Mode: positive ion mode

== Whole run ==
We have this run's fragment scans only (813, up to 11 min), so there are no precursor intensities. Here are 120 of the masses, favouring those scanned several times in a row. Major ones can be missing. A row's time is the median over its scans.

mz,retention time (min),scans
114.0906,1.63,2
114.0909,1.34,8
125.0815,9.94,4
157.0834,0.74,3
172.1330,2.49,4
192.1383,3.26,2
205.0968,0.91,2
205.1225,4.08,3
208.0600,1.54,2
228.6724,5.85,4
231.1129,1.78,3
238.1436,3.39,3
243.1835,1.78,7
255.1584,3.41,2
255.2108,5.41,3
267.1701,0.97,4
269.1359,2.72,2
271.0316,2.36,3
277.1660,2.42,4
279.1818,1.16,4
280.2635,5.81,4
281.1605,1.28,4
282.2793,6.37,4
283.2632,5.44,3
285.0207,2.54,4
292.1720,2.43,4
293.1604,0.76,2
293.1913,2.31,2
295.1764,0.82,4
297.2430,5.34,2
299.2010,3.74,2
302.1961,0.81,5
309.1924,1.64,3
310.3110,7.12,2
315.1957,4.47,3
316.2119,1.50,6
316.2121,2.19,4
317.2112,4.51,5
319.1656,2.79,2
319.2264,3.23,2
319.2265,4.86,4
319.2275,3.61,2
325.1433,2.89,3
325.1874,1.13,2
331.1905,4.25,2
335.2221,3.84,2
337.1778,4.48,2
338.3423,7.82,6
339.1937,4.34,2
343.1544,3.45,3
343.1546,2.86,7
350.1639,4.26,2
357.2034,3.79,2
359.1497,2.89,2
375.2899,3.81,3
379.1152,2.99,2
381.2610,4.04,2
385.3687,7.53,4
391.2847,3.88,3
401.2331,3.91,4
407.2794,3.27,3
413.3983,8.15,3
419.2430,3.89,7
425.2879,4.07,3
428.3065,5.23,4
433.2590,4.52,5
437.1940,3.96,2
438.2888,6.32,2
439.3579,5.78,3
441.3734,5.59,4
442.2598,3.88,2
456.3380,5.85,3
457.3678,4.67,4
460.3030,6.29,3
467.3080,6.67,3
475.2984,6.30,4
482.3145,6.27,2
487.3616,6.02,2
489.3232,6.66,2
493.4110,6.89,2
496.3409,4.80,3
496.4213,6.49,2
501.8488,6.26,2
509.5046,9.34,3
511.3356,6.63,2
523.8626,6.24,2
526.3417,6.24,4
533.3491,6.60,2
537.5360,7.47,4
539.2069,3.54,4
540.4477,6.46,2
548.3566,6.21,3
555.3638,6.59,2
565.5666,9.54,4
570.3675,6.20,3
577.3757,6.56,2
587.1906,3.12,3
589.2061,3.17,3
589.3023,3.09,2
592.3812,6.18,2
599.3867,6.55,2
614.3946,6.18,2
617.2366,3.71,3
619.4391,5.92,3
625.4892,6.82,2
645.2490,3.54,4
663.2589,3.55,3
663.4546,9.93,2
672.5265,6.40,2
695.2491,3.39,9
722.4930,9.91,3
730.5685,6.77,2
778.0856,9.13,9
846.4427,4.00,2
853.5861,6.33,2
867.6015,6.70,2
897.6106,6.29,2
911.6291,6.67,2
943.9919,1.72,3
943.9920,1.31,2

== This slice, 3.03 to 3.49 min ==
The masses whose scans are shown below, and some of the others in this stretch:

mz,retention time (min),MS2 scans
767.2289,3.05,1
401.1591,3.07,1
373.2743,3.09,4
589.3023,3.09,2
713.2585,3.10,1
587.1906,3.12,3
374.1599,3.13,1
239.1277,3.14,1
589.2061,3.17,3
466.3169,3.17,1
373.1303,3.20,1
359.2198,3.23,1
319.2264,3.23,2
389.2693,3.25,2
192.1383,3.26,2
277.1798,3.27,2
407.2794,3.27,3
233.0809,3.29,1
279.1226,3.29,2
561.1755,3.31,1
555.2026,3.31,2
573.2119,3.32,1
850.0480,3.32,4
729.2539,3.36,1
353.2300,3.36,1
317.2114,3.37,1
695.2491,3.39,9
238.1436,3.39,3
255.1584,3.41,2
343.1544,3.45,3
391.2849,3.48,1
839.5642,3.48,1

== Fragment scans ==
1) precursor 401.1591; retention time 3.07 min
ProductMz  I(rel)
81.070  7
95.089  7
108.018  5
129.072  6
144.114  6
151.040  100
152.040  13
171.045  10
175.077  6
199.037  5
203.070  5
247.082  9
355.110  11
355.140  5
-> Tentative composition C22H25O7+. A better scan would help confirm this.

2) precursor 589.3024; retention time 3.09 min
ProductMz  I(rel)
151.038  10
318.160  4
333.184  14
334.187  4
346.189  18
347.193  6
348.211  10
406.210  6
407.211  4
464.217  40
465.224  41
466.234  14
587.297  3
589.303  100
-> Tentative composition C33H41N4O6+. Class: Tetrapyrroles and derivatives.
Peaks:
  589.303: C33H41N4O6+ precursor
  466.234: C26H32N3O5+
  465.224: C26H31N3O5+•
  464.217: C26H30N3O5+
  407.211: C28H27N2O+
  406.210: C21H30N2O6+•
  346.189: C19H26N2O4+•
  333.184: C23H25O2+
  318.160: C20H20N3O+
  151.038: C8H7O3+

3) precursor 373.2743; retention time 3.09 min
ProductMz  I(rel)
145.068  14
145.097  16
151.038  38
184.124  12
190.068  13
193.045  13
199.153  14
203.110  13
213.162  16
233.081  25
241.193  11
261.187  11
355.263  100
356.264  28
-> Ion formula C24H37O3+; adduct and structure open.

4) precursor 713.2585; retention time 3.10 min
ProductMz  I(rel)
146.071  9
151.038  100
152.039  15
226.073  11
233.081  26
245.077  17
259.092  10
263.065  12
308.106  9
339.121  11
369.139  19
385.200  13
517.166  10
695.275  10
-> By mass alone: 146.071 C8H8N3+.

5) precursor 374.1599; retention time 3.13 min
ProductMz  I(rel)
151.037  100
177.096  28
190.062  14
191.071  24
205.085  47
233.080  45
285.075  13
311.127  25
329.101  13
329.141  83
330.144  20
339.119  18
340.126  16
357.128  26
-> Ion formula C20H24NO6+; adduct and structure open.

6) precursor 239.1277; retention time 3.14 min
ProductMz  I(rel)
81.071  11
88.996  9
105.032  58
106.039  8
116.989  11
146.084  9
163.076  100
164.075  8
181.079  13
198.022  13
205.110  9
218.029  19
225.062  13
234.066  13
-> Tentative composition C13H19O4+. The call may need more than this one scan. Some main peaks are unassigned, so the spectrum may be mixed.

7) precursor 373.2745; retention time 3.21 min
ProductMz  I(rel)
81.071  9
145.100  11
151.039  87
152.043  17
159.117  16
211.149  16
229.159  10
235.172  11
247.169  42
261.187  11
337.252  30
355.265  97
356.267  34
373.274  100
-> Ion formula C24H37O3+; adduct and structure open. Class: Steroids and steroid derivatives.
Peaks:
  373.274: C24H37O3+ precursor
  337.252: C24H33O+ (loss of 2 H2O)
  247.169: C16H23O2+
  229.159: C16H21O+
  211.149: C16H19+
  159.117: C12H15+
  151.039: C8H7O3+
  145.100: C11H13+

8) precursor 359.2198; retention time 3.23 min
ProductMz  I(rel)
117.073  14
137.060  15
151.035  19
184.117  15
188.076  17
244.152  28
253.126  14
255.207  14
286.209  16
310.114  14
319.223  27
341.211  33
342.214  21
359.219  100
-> Tentative composition C20H32NaO4+.

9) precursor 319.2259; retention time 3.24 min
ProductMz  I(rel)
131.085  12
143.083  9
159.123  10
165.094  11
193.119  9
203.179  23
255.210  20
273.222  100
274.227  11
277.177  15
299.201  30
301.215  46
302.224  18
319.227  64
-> Ion formula C20H31O3+; adduct and structure open. Class: Prenol lipids.
Peaks:
  319.227: C20H31O3+ precursor
  302.224: C20H30O2+•
  301.215: C20H29O2+ (loss of H2O)
  273.222: C19H29O+ (loss of CH2O2)
  255.210: C19H27+ (loss of CH2O2 + H2O)
  203.179: C15H23+
  131.085: C10H11+
Ranked candidates for C20H30O3 [M+H]+:
  22% Isosteviol, CC12CCC3C(CCC4C(C)(C(=O)O)CCCC34C)(CC1=O)C2
  4% Steviol, C=C1CC23CCC4C(C)(C(=O)O)CCCC4(C)C2CCC1(O)C3
  74% not listed

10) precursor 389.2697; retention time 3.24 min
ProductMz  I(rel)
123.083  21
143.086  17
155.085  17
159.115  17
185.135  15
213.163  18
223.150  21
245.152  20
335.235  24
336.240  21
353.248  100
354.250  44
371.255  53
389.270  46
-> Ion formula C24H37O4+; adduct and structure open.

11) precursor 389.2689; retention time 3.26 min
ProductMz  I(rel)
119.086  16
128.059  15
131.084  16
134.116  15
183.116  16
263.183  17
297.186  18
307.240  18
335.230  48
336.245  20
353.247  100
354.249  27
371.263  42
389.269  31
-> Ion formula C24H37O4+; adduct and structure open.

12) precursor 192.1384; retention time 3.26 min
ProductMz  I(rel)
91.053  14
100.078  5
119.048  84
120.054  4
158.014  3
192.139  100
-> Ion formula C12H18NO+; adduct and structure open. Class: Benzene and substituted derivatives. A better scan would help confirm this.
Peaks:
  192.139: C12H18NO+ precursor
  119.048: C8H7O+ (loss of C4H11N)

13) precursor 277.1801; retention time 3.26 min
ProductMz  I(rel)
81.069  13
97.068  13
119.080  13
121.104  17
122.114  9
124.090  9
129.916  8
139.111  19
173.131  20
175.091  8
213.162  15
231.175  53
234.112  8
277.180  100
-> Ion formula C17H25O3+; adduct and structure open.

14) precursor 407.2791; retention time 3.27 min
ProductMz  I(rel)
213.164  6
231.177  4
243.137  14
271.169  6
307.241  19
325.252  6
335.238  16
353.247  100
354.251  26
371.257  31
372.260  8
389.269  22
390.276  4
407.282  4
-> Formula C24H38O5, ion [M+H]+. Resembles 3-alpha-7-beta-12-keto (C1(=O)CC2C(C(O)CC3CC(O)CCC32C)C2CCC(C(C)CCC(=O)O)C12C) but not peak for peak; possibly an isomer.
Peaks:
  407.282: C24H39O5+ precursor
  389.269: C24H37O4+ (loss of H2O)
  371.257: C24H35O3+ (loss of 2 H2O)
  353.247: C24H33O2+ (loss of 3 H2O)
  335.238: C24H31O+
  325.252: C23H33O+
  307.241: C23H31+
  213.164: C16H21+

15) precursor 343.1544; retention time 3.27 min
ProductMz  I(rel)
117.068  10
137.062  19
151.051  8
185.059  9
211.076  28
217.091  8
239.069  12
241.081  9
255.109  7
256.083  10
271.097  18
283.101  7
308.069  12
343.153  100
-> Tentative composition C20H23O5+.

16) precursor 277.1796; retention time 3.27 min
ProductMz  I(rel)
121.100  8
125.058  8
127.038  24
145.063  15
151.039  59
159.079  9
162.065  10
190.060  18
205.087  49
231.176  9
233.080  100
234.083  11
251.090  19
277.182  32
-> Tentative composition C17H25O3+.

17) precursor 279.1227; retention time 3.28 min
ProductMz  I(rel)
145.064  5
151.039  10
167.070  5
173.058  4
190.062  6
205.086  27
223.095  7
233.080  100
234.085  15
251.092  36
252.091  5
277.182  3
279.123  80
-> Ion C15H19O5+, likely [M+H]+ of C15H18O5; structure open.
Peaks:
  279.123: C15H19O5+ precursor
  251.092: C13H15O5+ (loss of C2H4)
  233.080: C13H13O4+ (loss of C2H6O)
  205.086: C12H13O3+ (loss of C3H6O2)
  167.070: C9H11O3+
  151.039: C8H7O3+
  145.064: C10H9O+

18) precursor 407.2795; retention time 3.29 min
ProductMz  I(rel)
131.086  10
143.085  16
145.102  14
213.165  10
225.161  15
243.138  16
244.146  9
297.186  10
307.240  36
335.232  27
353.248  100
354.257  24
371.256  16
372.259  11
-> Ion formula C24H39O5+; adduct and structure open.

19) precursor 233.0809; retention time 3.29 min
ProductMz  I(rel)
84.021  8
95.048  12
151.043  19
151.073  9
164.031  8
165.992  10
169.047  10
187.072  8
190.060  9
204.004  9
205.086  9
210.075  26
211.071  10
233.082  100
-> Ion formula C13H13O4+; adduct and structure open.

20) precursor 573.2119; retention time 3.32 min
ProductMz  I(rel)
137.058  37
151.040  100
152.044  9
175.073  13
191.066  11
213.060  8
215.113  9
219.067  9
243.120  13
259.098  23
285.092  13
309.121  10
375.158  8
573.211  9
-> Tentative composition C29H29F4N4O4+.
Peaks:
  573.211: C29H29F4N4O4+ precursor
  259.098: C16H11N4+
  191.066: C12H9F2+
  175.073: C9H10F3+

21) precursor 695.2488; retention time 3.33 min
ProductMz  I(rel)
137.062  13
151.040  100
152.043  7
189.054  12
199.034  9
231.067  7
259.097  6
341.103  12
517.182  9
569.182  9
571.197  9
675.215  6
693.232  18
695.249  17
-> Ion formula C40H39O11+; adduct and structure open. A better scan would help confirm this.
Peaks:
  695.249: C40H39O11+ precursor
  571.197: C33H31O9+
  569.182: C33H29O9+
  341.103: C19H17O6+
  259.097: C15H15O4+
  189.054: C11H9O3+
  151.040: C8H7O3+

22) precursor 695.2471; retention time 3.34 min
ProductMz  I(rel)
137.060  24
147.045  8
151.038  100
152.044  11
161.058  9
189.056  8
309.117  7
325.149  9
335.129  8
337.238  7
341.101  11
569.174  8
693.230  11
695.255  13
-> Ion formula C40H39O11+; adduct and structure open. A better scan would help confirm this.

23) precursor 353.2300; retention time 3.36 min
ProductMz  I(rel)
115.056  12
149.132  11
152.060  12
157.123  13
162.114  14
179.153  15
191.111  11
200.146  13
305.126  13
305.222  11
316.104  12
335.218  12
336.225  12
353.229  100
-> Tentative composition C18H34NaO5+. This ion alone may not settle the call.

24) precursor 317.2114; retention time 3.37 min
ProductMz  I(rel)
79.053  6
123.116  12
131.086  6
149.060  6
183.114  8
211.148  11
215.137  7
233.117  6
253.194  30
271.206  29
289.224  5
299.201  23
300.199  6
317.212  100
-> Ion formula C20H29O3+; adduct and structure open.
Peaks:
  317.212: C20H29O3+ precursor
  299.201: C20H27O2+ (loss of H2O)
  271.206: C19H27O+ (loss of CH2O2)
  253.194: C19H25+ (loss of CH2O2 + H2O)
  233.117: C14H17O3+ (loss of C6H12)
  211.148: C16H19+
  149.060: C9H9O2+
  131.086: C10H11+
  123.116: C9H15+

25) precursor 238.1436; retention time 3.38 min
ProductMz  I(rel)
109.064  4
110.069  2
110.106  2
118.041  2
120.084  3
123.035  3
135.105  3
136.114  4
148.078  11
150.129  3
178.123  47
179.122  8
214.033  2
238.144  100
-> Ion C13H20NO3+, likely [M+H]+ of C13H19NO3; structure open. A better scan would help confirm this.
Peaks:
  238.144: C13H20NO3+ precursor
  178.123: C11H16NO+ (loss of C2H4O2)
  109.064: C7H9O+

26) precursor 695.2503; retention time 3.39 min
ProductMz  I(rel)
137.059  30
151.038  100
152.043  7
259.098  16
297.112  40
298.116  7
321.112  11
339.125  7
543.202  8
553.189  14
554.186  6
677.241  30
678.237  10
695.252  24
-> Ion formula C40H39O11+; adduct and structure open.
Peaks:
  695.252: C40H39O11+ precursor
  543.202: C32H31O8+
  321.112: C20H17O4+
  297.112: C18H17O4+
  151.038: C8H7O3+
  137.059: C8H9O2+

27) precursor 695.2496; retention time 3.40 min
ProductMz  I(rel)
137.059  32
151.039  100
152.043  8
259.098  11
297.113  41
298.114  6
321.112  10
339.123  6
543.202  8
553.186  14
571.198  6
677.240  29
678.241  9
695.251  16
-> Ion formula C40H39O11+; adduct and structure open.
Peaks:
  695.251: C40H39O11+ precursor
  677.240: C40H37O10+ (loss of H2O)
  571.198: C33H31O9+
  553.186: C33H29O8+
  543.202: C32H31O8+
  339.123: C20H19O5+
  321.112: C20H17O4+
  297.113: C18H17O4+
  151.039: C8H7O3+
  137.059: C8H9O2+

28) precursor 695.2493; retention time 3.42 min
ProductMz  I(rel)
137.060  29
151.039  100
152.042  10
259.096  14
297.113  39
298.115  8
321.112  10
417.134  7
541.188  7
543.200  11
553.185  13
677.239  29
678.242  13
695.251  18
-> Ion formula C40H39O11+; adduct and structure open.
Peaks:
  695.251: C40H39O11+ precursor
  677.239: C40H37O10+ (loss of H2O)
  553.185: C33H29O8+
  543.200: C32H31O8+
  541.188: C32H29O8+
  417.134: C25H21O6+
  321.112: C20H17O4+
  259.096: C15H15O4+
  151.039: C8H7O3+
  137.060: C8H9O2+

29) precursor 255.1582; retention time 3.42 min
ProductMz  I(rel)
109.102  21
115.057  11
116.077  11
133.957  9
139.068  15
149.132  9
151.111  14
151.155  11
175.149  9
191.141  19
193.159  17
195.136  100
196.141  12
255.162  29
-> Ion formula C14H23O4+; adduct and structure open. A better scan would help confirm this.

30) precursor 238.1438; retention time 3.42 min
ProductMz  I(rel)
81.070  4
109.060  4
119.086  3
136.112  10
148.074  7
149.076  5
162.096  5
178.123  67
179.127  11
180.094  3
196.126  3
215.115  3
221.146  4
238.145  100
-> Ion C13H20NO3+, likely [M+H]+ of C13H19NO3; structure open. A better scan would help confirm this.
Peaks:
  238.145: C13H20NO3+ precursor
  178.123: C11H16NO+ (loss of C2H4O2)
  136.112: C9H14N+
  119.086: C9H11+
  81.070: C6H9+

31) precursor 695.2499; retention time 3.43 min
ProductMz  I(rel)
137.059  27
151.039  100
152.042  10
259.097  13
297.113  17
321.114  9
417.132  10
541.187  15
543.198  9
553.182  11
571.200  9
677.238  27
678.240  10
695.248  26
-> Ion formula C40H39O11+; adduct and structure open.
Peaks:
  695.248: C40H39O11+ precursor
  677.238: C40H37O10+ (loss of H2O)
  541.187: C32H29O8+
  417.132: C25H21O6+
  297.113: C18H17O4+
  259.097: C15H15O4+
  151.039: C8H7O3+
  137.059: C8H9O2+

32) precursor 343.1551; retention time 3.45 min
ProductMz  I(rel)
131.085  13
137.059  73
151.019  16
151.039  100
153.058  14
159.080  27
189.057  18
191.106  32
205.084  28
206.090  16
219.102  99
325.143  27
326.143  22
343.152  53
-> Tentative composition C20H23O5+.
Peaks:
  343.152: C20H23O5+ precursor
  325.143: C20H21O4+ (loss of H2O)
  219.102: C13H15O3+
  191.106: C12H15O2+
  159.080: C11H11O+
  151.039: C8H7O3+
  137.059: C8H9O2+
  131.085: C10H11+

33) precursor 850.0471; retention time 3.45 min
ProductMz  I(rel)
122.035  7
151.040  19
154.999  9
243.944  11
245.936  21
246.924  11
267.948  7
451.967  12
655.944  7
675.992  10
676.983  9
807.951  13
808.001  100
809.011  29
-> Losses from the precursor: C3H6 to 808.001. By mass alone: 122.035 C5H4N3O+.

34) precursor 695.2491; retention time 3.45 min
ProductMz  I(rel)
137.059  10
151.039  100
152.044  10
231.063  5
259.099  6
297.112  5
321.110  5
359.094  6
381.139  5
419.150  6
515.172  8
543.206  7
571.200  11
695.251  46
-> Ion formula C40H39O11+; adduct and structure open. A better scan would help confirm this.
Peaks:
  695.251: C40H39O11+ precursor
  419.150: C25H23O6+
  381.139: C15H25O11+
  297.112: C18H17O4+
  151.039: C8H7O3+

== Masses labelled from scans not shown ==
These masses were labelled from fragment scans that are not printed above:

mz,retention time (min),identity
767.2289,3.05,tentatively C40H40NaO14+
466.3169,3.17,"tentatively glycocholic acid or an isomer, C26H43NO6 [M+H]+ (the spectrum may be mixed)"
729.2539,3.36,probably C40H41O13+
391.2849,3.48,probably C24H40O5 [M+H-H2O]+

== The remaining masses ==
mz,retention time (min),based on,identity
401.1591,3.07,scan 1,tentatively C22H25O7+
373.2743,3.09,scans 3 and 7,probably C24H37O3+
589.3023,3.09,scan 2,tentatively C33H41N4O6+
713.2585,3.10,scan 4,unknown
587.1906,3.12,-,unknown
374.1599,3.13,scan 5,probably C20H24NO6+
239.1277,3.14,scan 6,tentatively C13H19O4+ (the spectrum may be mixed)
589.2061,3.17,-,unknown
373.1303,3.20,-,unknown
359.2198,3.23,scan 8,tentatively C20H32NaO4+
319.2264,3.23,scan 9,C20H31O3+
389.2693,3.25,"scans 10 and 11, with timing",probably [M+H-H2O]+ of the molecule that gives 407.2794 (tentatively 3-alpha-7-beta-12-keto or an isomer)
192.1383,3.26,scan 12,probably C12H18NO+
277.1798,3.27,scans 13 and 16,probably C17H25O3+
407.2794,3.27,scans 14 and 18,"tentatively 3-alpha-7-beta-12-keto or an isomer, C24H38O5 [M+H]+"
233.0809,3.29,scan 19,probably C13H13O4+
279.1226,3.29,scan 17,probably C15H18O5 [M+H]+
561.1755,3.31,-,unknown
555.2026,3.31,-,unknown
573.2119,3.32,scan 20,tentatively C29H29F4N4O4+
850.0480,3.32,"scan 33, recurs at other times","unknown (perhaps background, or a peak's tail)"
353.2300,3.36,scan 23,tentatively C18H34NaO5+
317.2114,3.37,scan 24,C20H29O3+
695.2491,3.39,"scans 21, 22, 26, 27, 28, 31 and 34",probably C40H39O11+
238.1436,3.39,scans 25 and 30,probably C13H19NO3 [M+H]+
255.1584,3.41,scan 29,probably C14H23O4+
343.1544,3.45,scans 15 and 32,tentatively C20H23O5+
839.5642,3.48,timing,probably [2M+Na]+ of the molecule that gives 391.2849 (C24H40O5)

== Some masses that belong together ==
- At 3.27 min, 2 masses probably come from one molecule, tentatively 3-alpha-7-beta-12-keto or an isomer (C24H38O5): 407.2794 [M+H]+ and 389.2693 [M+H-H2O]+.
- At 3.48 min, 2 masses probably come from one molecule, C24H40O5: 391.2849 [M+H-H2O]+ and 839.5642 [2M+Na]+.